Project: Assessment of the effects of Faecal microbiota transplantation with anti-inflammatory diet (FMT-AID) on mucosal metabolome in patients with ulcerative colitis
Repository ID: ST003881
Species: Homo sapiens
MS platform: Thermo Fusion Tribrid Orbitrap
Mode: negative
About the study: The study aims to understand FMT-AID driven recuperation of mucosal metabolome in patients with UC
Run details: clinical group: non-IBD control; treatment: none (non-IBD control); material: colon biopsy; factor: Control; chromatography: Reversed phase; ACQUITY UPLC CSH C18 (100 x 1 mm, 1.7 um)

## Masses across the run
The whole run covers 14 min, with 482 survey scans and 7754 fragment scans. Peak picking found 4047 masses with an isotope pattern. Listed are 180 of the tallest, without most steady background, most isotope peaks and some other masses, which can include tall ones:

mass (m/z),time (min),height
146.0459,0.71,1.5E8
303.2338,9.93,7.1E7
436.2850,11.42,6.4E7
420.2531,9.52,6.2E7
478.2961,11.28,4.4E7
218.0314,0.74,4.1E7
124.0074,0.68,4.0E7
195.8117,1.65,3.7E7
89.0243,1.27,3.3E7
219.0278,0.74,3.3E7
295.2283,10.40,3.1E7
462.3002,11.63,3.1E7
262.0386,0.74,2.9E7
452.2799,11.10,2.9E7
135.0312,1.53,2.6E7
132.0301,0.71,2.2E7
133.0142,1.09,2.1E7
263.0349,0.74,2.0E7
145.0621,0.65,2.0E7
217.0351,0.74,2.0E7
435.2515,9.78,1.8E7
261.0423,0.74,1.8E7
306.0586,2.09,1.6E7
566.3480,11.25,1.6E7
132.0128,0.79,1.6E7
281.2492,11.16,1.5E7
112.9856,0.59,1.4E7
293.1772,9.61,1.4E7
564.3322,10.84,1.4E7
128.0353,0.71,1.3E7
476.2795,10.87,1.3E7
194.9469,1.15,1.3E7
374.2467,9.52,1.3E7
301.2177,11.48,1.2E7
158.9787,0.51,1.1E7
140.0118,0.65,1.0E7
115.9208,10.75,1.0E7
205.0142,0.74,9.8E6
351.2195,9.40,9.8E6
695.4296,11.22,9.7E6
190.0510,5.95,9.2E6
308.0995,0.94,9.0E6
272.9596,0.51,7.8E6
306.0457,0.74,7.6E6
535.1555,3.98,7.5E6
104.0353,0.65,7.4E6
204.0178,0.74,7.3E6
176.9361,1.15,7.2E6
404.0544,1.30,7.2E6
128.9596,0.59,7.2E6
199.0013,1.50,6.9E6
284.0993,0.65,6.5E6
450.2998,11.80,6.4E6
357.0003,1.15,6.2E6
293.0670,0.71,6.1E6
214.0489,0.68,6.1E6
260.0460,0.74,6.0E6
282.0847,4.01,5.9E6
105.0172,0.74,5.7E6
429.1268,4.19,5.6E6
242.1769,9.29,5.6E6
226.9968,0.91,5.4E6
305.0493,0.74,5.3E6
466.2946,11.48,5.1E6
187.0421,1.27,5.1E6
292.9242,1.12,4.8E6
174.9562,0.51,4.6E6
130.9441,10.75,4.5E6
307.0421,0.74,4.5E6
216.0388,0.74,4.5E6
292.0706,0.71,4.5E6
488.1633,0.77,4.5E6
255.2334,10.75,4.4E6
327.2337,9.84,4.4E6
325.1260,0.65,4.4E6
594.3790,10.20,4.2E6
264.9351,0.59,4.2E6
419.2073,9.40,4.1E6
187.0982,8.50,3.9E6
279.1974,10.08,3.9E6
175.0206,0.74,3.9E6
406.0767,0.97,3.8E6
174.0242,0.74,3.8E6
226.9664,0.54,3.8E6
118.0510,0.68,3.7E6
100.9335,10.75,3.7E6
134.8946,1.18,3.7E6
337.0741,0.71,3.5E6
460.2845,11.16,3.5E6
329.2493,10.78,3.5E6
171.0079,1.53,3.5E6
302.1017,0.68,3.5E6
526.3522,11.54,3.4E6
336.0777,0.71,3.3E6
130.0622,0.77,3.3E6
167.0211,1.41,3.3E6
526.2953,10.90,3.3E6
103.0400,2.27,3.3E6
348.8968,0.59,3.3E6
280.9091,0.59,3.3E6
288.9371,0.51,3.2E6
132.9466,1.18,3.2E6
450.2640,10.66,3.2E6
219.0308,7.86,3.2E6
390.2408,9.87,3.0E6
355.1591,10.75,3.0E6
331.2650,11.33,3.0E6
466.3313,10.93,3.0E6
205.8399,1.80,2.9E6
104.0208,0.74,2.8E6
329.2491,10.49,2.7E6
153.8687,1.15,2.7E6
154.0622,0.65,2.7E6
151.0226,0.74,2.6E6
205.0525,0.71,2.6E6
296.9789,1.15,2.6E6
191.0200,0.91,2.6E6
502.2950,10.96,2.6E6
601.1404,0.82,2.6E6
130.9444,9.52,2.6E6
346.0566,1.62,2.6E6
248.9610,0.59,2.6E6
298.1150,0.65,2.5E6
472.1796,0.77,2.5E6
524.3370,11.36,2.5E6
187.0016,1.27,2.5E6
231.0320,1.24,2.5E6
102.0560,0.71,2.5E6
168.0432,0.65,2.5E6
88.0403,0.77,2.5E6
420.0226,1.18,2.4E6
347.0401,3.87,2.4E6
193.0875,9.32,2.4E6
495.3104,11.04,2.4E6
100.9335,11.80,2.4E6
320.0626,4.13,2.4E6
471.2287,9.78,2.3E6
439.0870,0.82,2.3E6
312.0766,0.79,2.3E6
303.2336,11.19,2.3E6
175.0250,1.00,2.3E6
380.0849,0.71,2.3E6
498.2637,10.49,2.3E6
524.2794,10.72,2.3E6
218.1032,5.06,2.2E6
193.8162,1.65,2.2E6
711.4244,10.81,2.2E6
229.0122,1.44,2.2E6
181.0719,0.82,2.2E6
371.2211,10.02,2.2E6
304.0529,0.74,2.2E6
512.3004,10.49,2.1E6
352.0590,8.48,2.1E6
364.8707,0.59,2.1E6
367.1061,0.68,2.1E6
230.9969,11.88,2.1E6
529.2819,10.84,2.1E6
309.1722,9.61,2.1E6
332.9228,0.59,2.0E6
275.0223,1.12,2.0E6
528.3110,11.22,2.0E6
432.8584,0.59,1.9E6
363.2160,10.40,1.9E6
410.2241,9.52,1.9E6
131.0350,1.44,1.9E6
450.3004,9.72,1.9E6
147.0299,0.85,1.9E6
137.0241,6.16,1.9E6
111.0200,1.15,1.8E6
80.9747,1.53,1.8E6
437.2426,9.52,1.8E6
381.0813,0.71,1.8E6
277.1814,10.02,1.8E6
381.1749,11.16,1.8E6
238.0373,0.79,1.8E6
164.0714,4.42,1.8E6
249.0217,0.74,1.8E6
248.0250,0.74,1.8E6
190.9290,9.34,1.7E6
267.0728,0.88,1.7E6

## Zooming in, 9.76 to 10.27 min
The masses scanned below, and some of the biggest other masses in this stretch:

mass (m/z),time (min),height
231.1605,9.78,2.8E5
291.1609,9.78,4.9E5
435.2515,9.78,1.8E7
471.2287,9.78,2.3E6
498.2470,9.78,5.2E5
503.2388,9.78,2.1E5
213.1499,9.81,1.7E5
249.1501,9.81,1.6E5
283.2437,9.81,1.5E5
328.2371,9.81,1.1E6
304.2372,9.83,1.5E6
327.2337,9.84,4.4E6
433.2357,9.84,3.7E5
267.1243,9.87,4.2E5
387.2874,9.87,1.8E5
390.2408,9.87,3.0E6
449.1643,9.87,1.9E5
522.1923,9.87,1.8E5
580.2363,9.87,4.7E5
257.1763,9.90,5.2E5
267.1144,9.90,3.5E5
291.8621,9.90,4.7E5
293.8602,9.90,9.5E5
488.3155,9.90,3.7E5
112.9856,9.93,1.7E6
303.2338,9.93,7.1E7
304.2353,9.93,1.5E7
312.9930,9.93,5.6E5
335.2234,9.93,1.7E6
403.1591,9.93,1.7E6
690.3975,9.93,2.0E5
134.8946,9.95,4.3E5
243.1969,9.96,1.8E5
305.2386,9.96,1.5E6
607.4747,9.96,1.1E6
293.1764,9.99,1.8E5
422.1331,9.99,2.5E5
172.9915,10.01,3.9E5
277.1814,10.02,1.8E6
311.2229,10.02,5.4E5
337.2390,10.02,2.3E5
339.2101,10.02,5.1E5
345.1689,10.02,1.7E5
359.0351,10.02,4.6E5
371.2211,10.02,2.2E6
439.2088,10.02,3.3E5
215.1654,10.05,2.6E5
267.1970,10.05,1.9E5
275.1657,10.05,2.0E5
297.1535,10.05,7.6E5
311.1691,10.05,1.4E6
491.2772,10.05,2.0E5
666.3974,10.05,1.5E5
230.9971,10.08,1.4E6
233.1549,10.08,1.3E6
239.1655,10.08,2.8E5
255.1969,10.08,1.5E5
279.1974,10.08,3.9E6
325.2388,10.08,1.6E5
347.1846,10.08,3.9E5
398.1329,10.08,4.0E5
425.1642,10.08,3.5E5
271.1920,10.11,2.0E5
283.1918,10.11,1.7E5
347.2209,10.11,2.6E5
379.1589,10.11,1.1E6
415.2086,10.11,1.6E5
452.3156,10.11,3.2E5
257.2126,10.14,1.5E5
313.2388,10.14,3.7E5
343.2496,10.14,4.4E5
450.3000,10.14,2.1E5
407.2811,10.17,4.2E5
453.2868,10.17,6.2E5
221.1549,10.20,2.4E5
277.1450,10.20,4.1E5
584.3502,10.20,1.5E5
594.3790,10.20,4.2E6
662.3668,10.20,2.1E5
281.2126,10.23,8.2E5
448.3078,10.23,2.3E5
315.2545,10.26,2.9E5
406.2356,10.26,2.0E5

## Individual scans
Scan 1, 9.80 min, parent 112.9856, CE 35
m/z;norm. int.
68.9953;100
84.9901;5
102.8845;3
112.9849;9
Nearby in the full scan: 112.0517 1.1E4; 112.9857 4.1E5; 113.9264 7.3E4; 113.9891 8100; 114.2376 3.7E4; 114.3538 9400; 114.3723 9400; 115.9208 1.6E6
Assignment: Tentatively Trifluoroacetic acid, O=C(O)C(F)(F)F (C2HF3O2, [M-H]-). Class: Carboxylic acids and derivatives.
Candidates for C2HF3O2 [M-H]-, with the chance of each:
- Trifluoroacetic acid, O=C(O)C(F)(F)F: 60%
- 2,2-difluoro-2-hydroxyacetyl fluoride, O=C(F)C(O)(F)F: 12%
- fluoro 2,2-difluoroacetate, O=C(OF)C(F)F: 3%
- something else: 25%
Annotated peaks:
- 68.9953 CF3- (loss of CO2)
- 84.9901 CF3O- (loss of CO)
- 112.9849 C2F3O2- precursor

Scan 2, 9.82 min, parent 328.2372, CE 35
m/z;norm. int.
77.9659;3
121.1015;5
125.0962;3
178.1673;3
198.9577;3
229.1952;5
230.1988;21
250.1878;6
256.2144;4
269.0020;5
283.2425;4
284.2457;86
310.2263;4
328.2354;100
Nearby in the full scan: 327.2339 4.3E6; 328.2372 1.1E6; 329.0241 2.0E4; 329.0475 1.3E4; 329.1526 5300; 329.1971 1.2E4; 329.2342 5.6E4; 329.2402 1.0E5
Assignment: Ion formula C22H31O2-; adduct and structure open. The selected precursor is its M+1 isotope peak.

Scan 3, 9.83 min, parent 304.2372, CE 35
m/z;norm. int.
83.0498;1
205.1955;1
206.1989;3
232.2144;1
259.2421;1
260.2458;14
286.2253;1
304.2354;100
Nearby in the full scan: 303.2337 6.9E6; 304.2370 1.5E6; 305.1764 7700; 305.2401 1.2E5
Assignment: Ion formula C20H31O2-; adduct and structure open. The selected precursor is its M+1 isotope peak.

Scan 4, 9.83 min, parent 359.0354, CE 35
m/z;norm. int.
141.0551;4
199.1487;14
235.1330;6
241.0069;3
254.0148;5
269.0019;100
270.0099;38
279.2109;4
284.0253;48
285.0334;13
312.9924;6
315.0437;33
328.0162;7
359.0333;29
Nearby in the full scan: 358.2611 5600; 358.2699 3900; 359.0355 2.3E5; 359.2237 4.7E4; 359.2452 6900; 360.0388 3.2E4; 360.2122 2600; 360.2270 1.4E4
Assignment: Mass differences fit CO2 to 315.0437, C2H2O3 to 285.0334. Ranked ion formulas (unconfirmed): C16H11N2O6S-, score 0.36. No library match.

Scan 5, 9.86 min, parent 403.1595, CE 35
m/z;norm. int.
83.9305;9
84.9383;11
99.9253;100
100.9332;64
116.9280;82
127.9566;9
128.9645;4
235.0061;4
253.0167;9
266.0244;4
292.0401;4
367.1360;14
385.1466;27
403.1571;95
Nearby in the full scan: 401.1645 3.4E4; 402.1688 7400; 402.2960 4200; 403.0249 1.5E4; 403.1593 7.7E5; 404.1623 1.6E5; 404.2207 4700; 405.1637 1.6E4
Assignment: Likely iron adduct ion: FeC18H34NO3Cl-.

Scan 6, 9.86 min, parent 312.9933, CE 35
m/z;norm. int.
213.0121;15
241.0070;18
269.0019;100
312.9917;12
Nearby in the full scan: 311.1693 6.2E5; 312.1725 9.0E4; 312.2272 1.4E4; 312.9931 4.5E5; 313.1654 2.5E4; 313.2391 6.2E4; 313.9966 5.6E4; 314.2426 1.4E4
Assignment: C14H5N2O5S-; most likely C14H6N2O5S as [M-H]-. No structure assigned.

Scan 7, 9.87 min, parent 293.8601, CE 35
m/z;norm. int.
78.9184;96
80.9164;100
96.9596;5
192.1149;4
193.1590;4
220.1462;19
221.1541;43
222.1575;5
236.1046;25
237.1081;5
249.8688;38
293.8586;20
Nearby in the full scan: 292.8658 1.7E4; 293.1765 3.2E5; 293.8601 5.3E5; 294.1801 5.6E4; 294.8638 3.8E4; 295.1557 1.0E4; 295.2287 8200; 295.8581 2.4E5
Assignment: Ion formula probably C7H4Br2NO2-. The selected precursor is its M+2 isotope peak.

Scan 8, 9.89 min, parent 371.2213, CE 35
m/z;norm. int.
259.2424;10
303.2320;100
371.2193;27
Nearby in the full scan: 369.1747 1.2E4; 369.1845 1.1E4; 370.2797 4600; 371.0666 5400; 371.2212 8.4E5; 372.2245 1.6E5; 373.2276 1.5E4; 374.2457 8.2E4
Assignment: Likely the lipid FA 20:4 (C20H32O2, [M-H+HCOONa]-). Another ion of the same compound would help confirm this.
Annotated peaks:
- 259.2424 C19H31-
- 303.2320 C20H31O2- (loss of CHNaO2)
- 371.2193 C21H32NaO4- precursor

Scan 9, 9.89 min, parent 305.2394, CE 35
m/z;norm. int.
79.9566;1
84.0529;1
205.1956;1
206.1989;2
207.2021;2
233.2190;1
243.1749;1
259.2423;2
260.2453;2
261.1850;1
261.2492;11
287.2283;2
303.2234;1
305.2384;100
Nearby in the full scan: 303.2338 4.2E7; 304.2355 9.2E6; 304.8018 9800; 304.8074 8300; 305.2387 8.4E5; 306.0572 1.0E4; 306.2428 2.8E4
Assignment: Mass differences fit H2O to 287.2283, CO2 to 261.2492. Formula: undetermined. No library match.

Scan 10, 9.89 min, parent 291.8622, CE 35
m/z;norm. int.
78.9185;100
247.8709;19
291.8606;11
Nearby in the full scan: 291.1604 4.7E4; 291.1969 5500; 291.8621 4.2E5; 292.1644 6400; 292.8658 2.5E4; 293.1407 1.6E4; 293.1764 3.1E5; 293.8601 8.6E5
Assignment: C7H4Br2NO2-; most likely C7H5Br2NO2 as [M-H]-. No structure assigned. Class: Benzene and substituted derivatives.
Candidates for C7H5Br2NO2 [M-H]-, with the chance of each:
- 2-amino-3,5-dibromobenzoic acid, Nc1c(Br)cc(Br)cc1C(=O)O: 13%
- 4-amino-3,5-dibromobenzoic acid, Nc1c(Br)cc(C(=O)O)cc1Br: 5%
- 5-amino-2,4-dibromobenzoic acid, Nc1cc(C(=O)O)c(Br)cc1Br: 4%
- something else: 78%
Annotated peaks:
- 78.9185 Br-
- 247.8709 C6H4Br2N- (loss of CO2)
- 291.8606 C7H4Br2NO2- precursor

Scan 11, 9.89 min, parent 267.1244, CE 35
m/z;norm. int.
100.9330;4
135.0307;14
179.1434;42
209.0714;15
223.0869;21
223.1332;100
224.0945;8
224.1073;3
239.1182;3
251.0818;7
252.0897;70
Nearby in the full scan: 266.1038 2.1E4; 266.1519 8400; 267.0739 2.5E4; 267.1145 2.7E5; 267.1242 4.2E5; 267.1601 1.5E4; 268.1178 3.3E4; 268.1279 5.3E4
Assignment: C14H19O5-; most likely C14H20O5 as [M-H]-. No structure assigned.
Candidates for C14H20O5 [M-H]-, with the chance of each:
- CCCCCc1oc(CCC(=O)O)c(C(=O)O)c1C: 24%
- 2-(2-carboxyethyl)-4,5-dipropylfuran-3-carboxylic acid, CCCc1oc(CCC(=O)O)c(C(=O)O)c1CCC: 6%
- something else: 70%
Annotated peaks:
- 179.1434 C12H19O- (loss of C2O4)
- 223.1332 C13H19O3- (loss of CO2)

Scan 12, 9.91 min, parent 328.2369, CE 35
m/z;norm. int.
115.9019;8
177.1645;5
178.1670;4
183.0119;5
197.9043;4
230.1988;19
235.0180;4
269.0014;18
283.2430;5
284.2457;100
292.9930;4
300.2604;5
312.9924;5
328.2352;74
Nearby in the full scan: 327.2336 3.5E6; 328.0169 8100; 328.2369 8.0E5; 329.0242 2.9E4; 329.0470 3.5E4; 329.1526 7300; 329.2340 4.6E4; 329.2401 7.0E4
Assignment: Ion formula C22H31O2-; adduct and structure open. The selected precursor is its M+1 isotope peak.

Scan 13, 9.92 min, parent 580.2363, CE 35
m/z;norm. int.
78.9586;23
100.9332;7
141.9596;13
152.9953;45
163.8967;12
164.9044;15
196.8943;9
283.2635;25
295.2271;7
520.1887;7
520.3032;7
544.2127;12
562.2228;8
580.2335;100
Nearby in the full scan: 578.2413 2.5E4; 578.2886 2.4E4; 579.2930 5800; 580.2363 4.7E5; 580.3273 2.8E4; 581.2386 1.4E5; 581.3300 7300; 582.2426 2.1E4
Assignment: Mass differences fit H2O to 562.2228, 2 H2O to 544.2127. Formula: undetermined. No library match.

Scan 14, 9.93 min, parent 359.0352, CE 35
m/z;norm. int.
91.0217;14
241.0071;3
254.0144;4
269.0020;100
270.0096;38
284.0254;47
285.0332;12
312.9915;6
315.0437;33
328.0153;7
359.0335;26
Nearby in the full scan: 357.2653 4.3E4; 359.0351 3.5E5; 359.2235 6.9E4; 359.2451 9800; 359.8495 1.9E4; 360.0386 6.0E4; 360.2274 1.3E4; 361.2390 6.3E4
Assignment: Mass differences fit CO2 to 315.0437, C2H2O3 to 285.0332. Ranked ion formulas (unconfirmed): C16H11N2O6S-, score 0.54. The first would be C16H12N2O6S as [M-H]-. Assuming C16H11N2O6S-: fragment formulas: 315.0437 C15H11N2O4S-, 285.0332 C14H9N2O3S-. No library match.

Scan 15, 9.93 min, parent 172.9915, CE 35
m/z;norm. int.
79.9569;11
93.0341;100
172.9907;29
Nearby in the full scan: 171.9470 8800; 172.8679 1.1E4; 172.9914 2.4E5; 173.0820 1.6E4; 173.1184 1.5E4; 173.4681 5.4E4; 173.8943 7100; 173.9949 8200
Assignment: [M-H]- of C6H6O4S; probably Phenylsulfate, O=S(=O)(O)Oc1ccccc1 or a near isomer. Class: Organic sulfuric acids and derivatives.
Candidates for C6H6O4S [M-H]-, with the chance of each:
- Phenylsulfate, O=S(=O)(O)Oc1ccccc1: 44%
- O-phenolsulfonic acid, O=S(=O)(O)c1ccccc1O: 3%
- something else: 53%
Annotated peaks:
- 93.0341 C6H5O- (loss of SO3)
- 172.9907 C6H5O4S- precursor

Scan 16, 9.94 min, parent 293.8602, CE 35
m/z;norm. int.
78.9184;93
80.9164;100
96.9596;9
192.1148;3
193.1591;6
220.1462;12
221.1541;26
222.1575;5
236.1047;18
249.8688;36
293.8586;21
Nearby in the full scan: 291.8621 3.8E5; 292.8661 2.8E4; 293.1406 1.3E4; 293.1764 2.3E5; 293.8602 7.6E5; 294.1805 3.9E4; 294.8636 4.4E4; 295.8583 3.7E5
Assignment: Ion formula probably C7H4Br2NO2-. The selected precursor is its M+2 isotope peak.

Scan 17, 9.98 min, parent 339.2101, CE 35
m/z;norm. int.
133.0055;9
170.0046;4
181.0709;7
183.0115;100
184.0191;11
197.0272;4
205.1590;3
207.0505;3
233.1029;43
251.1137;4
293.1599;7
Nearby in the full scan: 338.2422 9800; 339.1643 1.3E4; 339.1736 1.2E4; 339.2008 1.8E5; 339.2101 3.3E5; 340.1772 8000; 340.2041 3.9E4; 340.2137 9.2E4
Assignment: Appears at about the same time as scan 8, and together they fit one molecule, C20H32O2, as [M-H+HCOONa]- there and [M+Cl]- here. That would make the ion C20H32ClO2-.

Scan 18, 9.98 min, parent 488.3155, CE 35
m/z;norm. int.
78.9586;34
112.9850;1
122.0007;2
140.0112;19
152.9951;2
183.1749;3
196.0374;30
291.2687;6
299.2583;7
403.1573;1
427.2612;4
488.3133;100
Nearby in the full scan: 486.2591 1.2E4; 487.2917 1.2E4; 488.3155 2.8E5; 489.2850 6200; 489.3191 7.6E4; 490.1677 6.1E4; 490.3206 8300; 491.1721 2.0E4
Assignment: A weak lead: LPE O-20:3, C25H48NO6P, [M-H]-.
Annotated peaks:
- 78.9586 O3P-
- 122.0007 C2H5NO3P-
- 140.0112 C2H7NO4P-
- 152.9951 C3H6O5P-
- 183.1749 C12H23O-
- 196.0374 C5H11NO5P-
- 291.2687 C20H35O-
- 299.2583 C18H35O3-
- 427.2612 C23H40O5P- (loss of C2H7NO)
- 488.3133 C25H47NO6P- precursor

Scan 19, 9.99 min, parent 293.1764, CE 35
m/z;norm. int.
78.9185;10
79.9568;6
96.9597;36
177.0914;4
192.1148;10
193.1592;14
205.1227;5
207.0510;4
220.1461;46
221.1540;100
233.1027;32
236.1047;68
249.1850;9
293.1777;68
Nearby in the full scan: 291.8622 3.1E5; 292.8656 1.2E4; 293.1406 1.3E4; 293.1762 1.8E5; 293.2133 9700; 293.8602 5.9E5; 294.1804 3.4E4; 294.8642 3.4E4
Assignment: Ranked ion formulas (unconfirmed): C17H25O4-, score 0.67. Assuming C17H25O4-: fragments: 249.1850 C16H25O2-, 221.1540 C14H21O2-, 205.1227 C13H17O2-, 193.1592 C13H21O-, 177.0914 C11H13O2-. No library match. The spectrum may be mixed.

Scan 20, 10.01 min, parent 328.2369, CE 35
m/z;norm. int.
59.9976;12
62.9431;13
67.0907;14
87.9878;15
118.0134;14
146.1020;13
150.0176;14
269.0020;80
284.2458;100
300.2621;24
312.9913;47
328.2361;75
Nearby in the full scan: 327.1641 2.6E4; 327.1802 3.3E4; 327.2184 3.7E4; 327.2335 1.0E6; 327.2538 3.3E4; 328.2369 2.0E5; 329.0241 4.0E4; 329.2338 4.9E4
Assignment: Ion formula C22H31O2-; adduct and structure open. The selected precursor is its M+1 isotope peak.

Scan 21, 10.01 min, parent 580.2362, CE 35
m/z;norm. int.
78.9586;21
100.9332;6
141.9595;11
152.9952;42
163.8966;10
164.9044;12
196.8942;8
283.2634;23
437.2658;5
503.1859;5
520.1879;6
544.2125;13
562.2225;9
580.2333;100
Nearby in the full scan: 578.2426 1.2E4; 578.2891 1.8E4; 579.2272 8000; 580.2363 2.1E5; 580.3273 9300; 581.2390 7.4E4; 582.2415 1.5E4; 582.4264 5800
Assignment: Mass differences fit H2O to 562.2225, 2 H2O to 544.2125. Formula: undetermined. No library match.

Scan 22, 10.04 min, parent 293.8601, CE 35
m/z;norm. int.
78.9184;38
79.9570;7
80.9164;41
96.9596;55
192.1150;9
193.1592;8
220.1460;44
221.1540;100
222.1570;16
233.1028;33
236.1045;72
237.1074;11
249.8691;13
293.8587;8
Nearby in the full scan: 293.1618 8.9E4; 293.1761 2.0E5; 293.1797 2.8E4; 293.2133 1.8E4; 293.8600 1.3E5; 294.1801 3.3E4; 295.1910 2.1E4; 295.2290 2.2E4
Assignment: Ion formula probably C7H4Br2NO2-. The selected precursor is its M+2 isotope peak. The spectrum may be mixed.

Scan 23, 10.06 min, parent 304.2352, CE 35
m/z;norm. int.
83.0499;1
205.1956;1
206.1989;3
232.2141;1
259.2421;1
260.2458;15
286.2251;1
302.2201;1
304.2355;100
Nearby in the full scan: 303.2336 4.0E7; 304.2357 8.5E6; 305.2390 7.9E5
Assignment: Ion formula probably C20H31O2-. The selected precursor is its M+1 isotope peak.

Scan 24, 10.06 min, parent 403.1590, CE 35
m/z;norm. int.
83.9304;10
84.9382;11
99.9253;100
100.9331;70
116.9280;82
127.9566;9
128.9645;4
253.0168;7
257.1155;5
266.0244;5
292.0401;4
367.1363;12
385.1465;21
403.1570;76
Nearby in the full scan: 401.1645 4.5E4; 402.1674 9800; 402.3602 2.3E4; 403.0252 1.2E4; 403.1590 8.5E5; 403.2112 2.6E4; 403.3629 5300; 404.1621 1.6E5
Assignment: Likely iron adduct ion: FeC18H34NO3Cl-.

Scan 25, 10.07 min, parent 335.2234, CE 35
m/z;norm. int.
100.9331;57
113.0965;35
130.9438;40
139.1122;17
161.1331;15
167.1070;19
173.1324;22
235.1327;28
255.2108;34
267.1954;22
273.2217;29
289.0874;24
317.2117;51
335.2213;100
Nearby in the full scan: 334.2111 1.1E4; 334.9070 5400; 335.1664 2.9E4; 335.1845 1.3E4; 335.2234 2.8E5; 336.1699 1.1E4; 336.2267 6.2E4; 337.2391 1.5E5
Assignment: C20H31O4-; most likely C20H32O4 as [M-H]-. No structure assigned.
Annotated peaks:
- 113.0965 C7H13O-
- 139.1122 C9H15O-
- 161.1331 C12H17-
- 167.1070 C10H15O2-
- 173.1324 C13H17-
- 235.1327 C14H19O3-
- 255.2108 C19H27- (loss of CH4O4)
- 267.1954 C16H27O3- (loss of C4H4O)
- 273.2217 C19H29O- (loss of CH2O3)
- 317.2117 C20H29O3- (loss of H2O)
- 335.2213 C20H31O4- precursor

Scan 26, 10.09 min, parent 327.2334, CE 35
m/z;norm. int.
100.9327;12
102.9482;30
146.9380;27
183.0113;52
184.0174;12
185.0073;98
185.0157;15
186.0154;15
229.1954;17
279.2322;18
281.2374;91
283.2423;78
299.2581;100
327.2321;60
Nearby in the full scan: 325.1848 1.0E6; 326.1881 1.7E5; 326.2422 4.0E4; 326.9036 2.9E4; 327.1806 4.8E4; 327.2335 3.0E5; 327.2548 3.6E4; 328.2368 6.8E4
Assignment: Ion formula C22H31O2-; adduct and structure open. A better scan would help confirm this.

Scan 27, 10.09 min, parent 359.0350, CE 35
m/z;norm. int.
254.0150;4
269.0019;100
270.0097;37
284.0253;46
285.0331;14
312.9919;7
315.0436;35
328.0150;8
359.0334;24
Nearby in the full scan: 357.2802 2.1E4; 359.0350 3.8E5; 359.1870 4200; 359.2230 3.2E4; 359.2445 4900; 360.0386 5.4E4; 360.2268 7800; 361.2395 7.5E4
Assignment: Mass differences fit CO2 to 315.0436, C2H2O3 to 285.0331. Ranked ion formulas (unconfirmed): C16H11N2O6S-, score 0.67. The first would be C16H12N2O6S as [M-H]-. Assuming C16H11N2O6S-: assigned product ions: 315.0436 C15H11N2O4S-, 285.0331 C14H9N2O3S-. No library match.

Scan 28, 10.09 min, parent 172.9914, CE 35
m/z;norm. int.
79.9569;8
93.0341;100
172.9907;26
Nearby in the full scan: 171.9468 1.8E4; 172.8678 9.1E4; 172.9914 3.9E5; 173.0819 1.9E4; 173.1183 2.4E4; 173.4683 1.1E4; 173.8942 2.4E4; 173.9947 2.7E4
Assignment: [M-H]- of C6H6O4S; probably Phenylsulfate, O=S(=O)(O)Oc1ccccc1 or a near isomer. Class: Organic sulfuric acids and derivatives.
Candidates for C6H6O4S [M-H]-, with the chance of each:
- Phenylsulfate, O=S(=O)(O)Oc1ccccc1: 44%
- O-phenolsulfonic acid, O=S(=O)(O)c1ccccc1O: 3%
- something else: 53%
Annotated peaks:
- 93.0341 C6H5O- (loss of SO3)
- 172.9907 C6H5O4S- precursor

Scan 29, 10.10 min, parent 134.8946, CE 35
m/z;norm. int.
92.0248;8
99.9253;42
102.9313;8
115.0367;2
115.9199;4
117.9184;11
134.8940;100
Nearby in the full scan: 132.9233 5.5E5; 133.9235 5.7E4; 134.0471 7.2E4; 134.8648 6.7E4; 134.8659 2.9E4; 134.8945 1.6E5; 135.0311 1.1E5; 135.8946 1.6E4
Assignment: Likely inorganic or metal-containing ion. The spectrum may be mixed.

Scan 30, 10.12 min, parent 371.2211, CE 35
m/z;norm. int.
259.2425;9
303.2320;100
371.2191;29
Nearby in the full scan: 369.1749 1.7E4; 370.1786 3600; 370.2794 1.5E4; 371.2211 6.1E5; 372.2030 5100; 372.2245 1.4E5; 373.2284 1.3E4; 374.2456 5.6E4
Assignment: Likely the lipid FA 20:4 (C20H32O2, [M-H+HCOONa]-). Another ion of the same compound would help confirm this.
Annotated peaks:
- 259.2425 C19H31-
- 303.2320 C20H31O2- (loss of CHNaO2)
- 371.2191 C21H32NaO4- precursor

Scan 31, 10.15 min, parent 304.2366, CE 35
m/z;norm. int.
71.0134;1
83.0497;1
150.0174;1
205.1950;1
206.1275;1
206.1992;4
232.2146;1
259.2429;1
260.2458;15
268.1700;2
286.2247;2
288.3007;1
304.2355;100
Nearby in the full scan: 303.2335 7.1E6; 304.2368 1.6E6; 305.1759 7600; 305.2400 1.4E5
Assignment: Ion formula C20H31O2-; adduct and structure open. The selected precursor is its M+1 isotope peak.

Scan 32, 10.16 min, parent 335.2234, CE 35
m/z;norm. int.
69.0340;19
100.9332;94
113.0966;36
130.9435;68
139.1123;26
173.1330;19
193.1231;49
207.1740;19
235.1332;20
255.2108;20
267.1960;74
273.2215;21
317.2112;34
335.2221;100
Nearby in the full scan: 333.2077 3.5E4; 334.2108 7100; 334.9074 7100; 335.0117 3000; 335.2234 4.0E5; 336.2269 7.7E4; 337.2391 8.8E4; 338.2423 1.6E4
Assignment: C20H31O4-; most likely C20H32O4 as [M-H]-. No structure assigned.
Candidates for C20H32O4 [M-H]-, with the chance of each:
- Bicyclo Prostaglandin E1, CCCCC1C(=O)CCC2C(CCCCCCC(=O)O)C(=O)CC12: 21%
- PGB1, CCCCCC(O)C=CC1=C(CCCCCCC(=O)O)C(=O)CC1: 9%
- something else: 70%
Annotated peaks:
- 69.0340 C4H5O-
- 113.0966 C7H13O-
- 139.1123 C9H15O-
- 173.1330 C13H17-
- 193.1231 C12H17O2-
- 207.1740 C14H23O-
- 235.1332 C14H19O3-
- 255.2108 C19H27- (loss of CH4O4)
- 267.1960 C16H27O3- (loss of C4H4O)
- 273.2215 C19H29O- (loss of CH2O3)
- 317.2112 C20H29O3- (loss of H2O)
- 335.2221 C20H31O4- precursor

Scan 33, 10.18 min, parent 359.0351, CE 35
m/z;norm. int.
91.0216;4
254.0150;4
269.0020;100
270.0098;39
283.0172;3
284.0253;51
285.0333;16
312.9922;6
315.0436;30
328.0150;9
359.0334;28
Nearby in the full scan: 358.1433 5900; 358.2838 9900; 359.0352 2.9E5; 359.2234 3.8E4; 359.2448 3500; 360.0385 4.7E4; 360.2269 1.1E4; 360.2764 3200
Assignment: Mass differences fit CO2 to 315.0436, C2H2O3 to 285.0333. Ranked ion formulas (unconfirmed): C16H11N2O6S-, score 0.58. The first would be C16H12N2O6S as [M-H]-. Assuming C16H11N2O6S-: peaks explained: 315.0436 C15H11N2O4S-, 285.0333 C14H9N2O3S-. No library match.

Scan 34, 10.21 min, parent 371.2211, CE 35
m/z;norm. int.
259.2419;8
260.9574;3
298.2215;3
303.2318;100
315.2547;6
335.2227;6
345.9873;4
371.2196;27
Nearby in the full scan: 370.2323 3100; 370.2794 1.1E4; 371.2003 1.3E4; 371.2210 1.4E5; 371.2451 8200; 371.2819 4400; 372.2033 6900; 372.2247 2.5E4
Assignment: Likely the lipid FA 20:4 (C20H32O2, [M-H+HCOONa]-). Another ion of the same compound would help confirm this.
Annotated peaks:
- 259.2419 C19H31-
- 303.2318 C20H31O2- (loss of CHNaO2)
- 335.2227 C20H31O4- (loss of CHNa)
- 371.2196 C21H32NaO4- precursor

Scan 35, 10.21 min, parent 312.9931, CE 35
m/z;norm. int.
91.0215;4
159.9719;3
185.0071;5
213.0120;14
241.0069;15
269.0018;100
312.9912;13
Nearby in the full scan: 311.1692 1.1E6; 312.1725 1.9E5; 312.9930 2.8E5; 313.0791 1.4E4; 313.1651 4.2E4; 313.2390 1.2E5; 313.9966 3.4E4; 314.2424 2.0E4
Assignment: C14H5N2O5S-; most likely C14H6N2O5S as [M-H]-. No structure assigned.

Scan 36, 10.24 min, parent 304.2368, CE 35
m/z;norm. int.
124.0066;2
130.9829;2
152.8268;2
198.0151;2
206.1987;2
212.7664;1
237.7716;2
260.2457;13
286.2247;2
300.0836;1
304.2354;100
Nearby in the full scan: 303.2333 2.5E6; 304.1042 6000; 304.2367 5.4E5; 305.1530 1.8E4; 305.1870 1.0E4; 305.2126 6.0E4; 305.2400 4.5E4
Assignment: Ion formula C20H31O2-; adduct and structure open. The selected precursor is its M+1 isotope peak.

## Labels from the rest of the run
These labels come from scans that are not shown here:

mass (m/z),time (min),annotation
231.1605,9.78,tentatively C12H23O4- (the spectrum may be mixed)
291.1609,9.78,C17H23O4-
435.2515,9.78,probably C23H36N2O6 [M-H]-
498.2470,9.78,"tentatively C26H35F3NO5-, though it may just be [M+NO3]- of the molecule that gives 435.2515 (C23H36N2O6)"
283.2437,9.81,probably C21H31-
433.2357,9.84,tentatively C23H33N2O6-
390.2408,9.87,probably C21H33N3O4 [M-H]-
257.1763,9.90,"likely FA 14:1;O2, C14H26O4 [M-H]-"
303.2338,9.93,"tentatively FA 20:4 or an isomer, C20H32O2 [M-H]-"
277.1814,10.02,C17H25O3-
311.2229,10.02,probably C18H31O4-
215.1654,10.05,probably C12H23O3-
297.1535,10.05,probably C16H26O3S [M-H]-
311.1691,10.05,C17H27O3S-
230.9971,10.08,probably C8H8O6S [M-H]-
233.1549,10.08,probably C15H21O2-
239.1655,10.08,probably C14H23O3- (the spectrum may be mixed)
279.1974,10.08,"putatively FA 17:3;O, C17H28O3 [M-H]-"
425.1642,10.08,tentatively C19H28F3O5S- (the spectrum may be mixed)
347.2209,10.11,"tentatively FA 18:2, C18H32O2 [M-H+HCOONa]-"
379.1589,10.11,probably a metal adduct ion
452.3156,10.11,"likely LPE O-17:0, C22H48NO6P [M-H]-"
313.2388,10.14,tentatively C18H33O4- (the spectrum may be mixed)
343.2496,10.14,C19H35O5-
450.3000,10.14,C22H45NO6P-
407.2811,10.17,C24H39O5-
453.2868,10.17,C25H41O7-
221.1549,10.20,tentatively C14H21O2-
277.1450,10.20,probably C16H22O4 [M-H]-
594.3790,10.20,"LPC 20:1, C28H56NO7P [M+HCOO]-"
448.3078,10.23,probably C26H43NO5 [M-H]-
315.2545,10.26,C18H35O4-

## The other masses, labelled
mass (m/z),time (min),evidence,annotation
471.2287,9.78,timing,probably [M+Cl]- of the molecule that gives 435.2515 (C23H36N2O6)
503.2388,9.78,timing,probably [M-H+HCOONa]- of the molecule that gives 435.2515 (C23H36N2O6)
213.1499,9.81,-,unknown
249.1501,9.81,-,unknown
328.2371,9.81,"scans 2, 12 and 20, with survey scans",probably an isotope peak of 327.2337
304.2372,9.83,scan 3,perhaps an isotope peak of C20H31O2-
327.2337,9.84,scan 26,probably C22H31O2-
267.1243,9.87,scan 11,probably C14H20O5 [M-H]-
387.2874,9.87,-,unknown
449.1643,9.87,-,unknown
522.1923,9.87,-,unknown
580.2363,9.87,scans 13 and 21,unknown
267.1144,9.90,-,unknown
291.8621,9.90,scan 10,probably C7H5Br2NO2 [M-H]-
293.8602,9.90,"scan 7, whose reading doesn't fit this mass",unknown
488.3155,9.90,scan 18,"tentatively LPE O-20:3, C25H48NO6P [M-H]-"
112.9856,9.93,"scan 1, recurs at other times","tentatively Trifluoroacetic acid, C2HF3O2 [M-H]-, usually a lab contaminant (perhaps background, or a peak's tail)"
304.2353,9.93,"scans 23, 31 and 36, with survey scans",probably an isotope peak of 303.2338
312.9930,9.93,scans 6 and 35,probably C14H6N2O5S [M-H]-
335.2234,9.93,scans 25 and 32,probably C20H32O4 [M-H]-
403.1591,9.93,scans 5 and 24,probably an iron adduct ion
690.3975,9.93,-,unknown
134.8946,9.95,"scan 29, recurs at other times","probably an inorganic or metal-containing ion (perhaps background, or a peak's tail)"
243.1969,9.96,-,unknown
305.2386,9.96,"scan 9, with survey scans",probably an isotope peak of 303.2338
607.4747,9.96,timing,probably [2M-H]- of the molecule that gives 371.2211 (likely FA 20:4)
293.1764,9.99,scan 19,unknown
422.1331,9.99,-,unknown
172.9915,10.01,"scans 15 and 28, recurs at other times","likely Phenylsulfate or an isomer, C6H6O4S [M-H]- (perhaps background, or a peak's tail)"
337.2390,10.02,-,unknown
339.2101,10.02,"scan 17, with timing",probably [M+Cl]- of the molecule that gives 371.2211 (likely FA 20:4)
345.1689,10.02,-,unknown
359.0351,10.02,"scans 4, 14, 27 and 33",unknown
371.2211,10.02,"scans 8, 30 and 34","likely FA 20:4, C20H32O2 [M-H+HCOONa]-"
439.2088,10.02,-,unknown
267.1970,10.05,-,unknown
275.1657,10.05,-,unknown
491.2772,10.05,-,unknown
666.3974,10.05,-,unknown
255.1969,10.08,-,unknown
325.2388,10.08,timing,probably [M+HCOO]- of the molecule that gives 347.2209 (tentatively FA 18:2)
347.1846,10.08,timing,probably [M-H+HCOONa]- of the molecule that gives 279.1974 (putatively FA 17:3;O)
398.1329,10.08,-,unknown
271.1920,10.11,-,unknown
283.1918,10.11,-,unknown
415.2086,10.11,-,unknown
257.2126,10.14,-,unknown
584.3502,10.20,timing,probably [M+Cl]- of the molecule that gives 594.3790 (LPC 20:1)
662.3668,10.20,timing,probably [M+HCOO+HCOONa]- of the molecule that gives 594.3790 (LPC 20:1)
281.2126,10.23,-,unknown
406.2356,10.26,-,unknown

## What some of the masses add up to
- At 9.78 min, 3 masses probably come from one molecule, C23H36N2O6: 435.2515 [M-H]-, 471.2287 [M+Cl]- and 503.2388 [M-H+HCOONa]-.
- At 10.02 min, 3 masses probably come from one molecule, likely FA 20:4 (C20H32O2): 371.2211 [M-H+HCOONa]-, 339.2101 [M+Cl]- and 607.4747 [2M-H]-.
- At 10.08 min, 2 masses probably come from one molecule, putatively FA 17:3;O (C17H28O3): 279.1974 [M-H]- and 347.1846 [M-H+HCOONa]-.
- At 10.11 min, 2 masses probably come from one molecule, tentatively FA 18:2 (C18H32O2): 347.2209 [M-H+HCOONa]- and 325.2388 [M+HCOO]-.
- At 10.20 min, 3 masses probably come from one molecule, LPC 20:1 (C28H56NO7P): 594.3790 [M+HCOO]-, 584.3502 [M+Cl]- and 662.3668 [M+HCOO+HCOONa]-.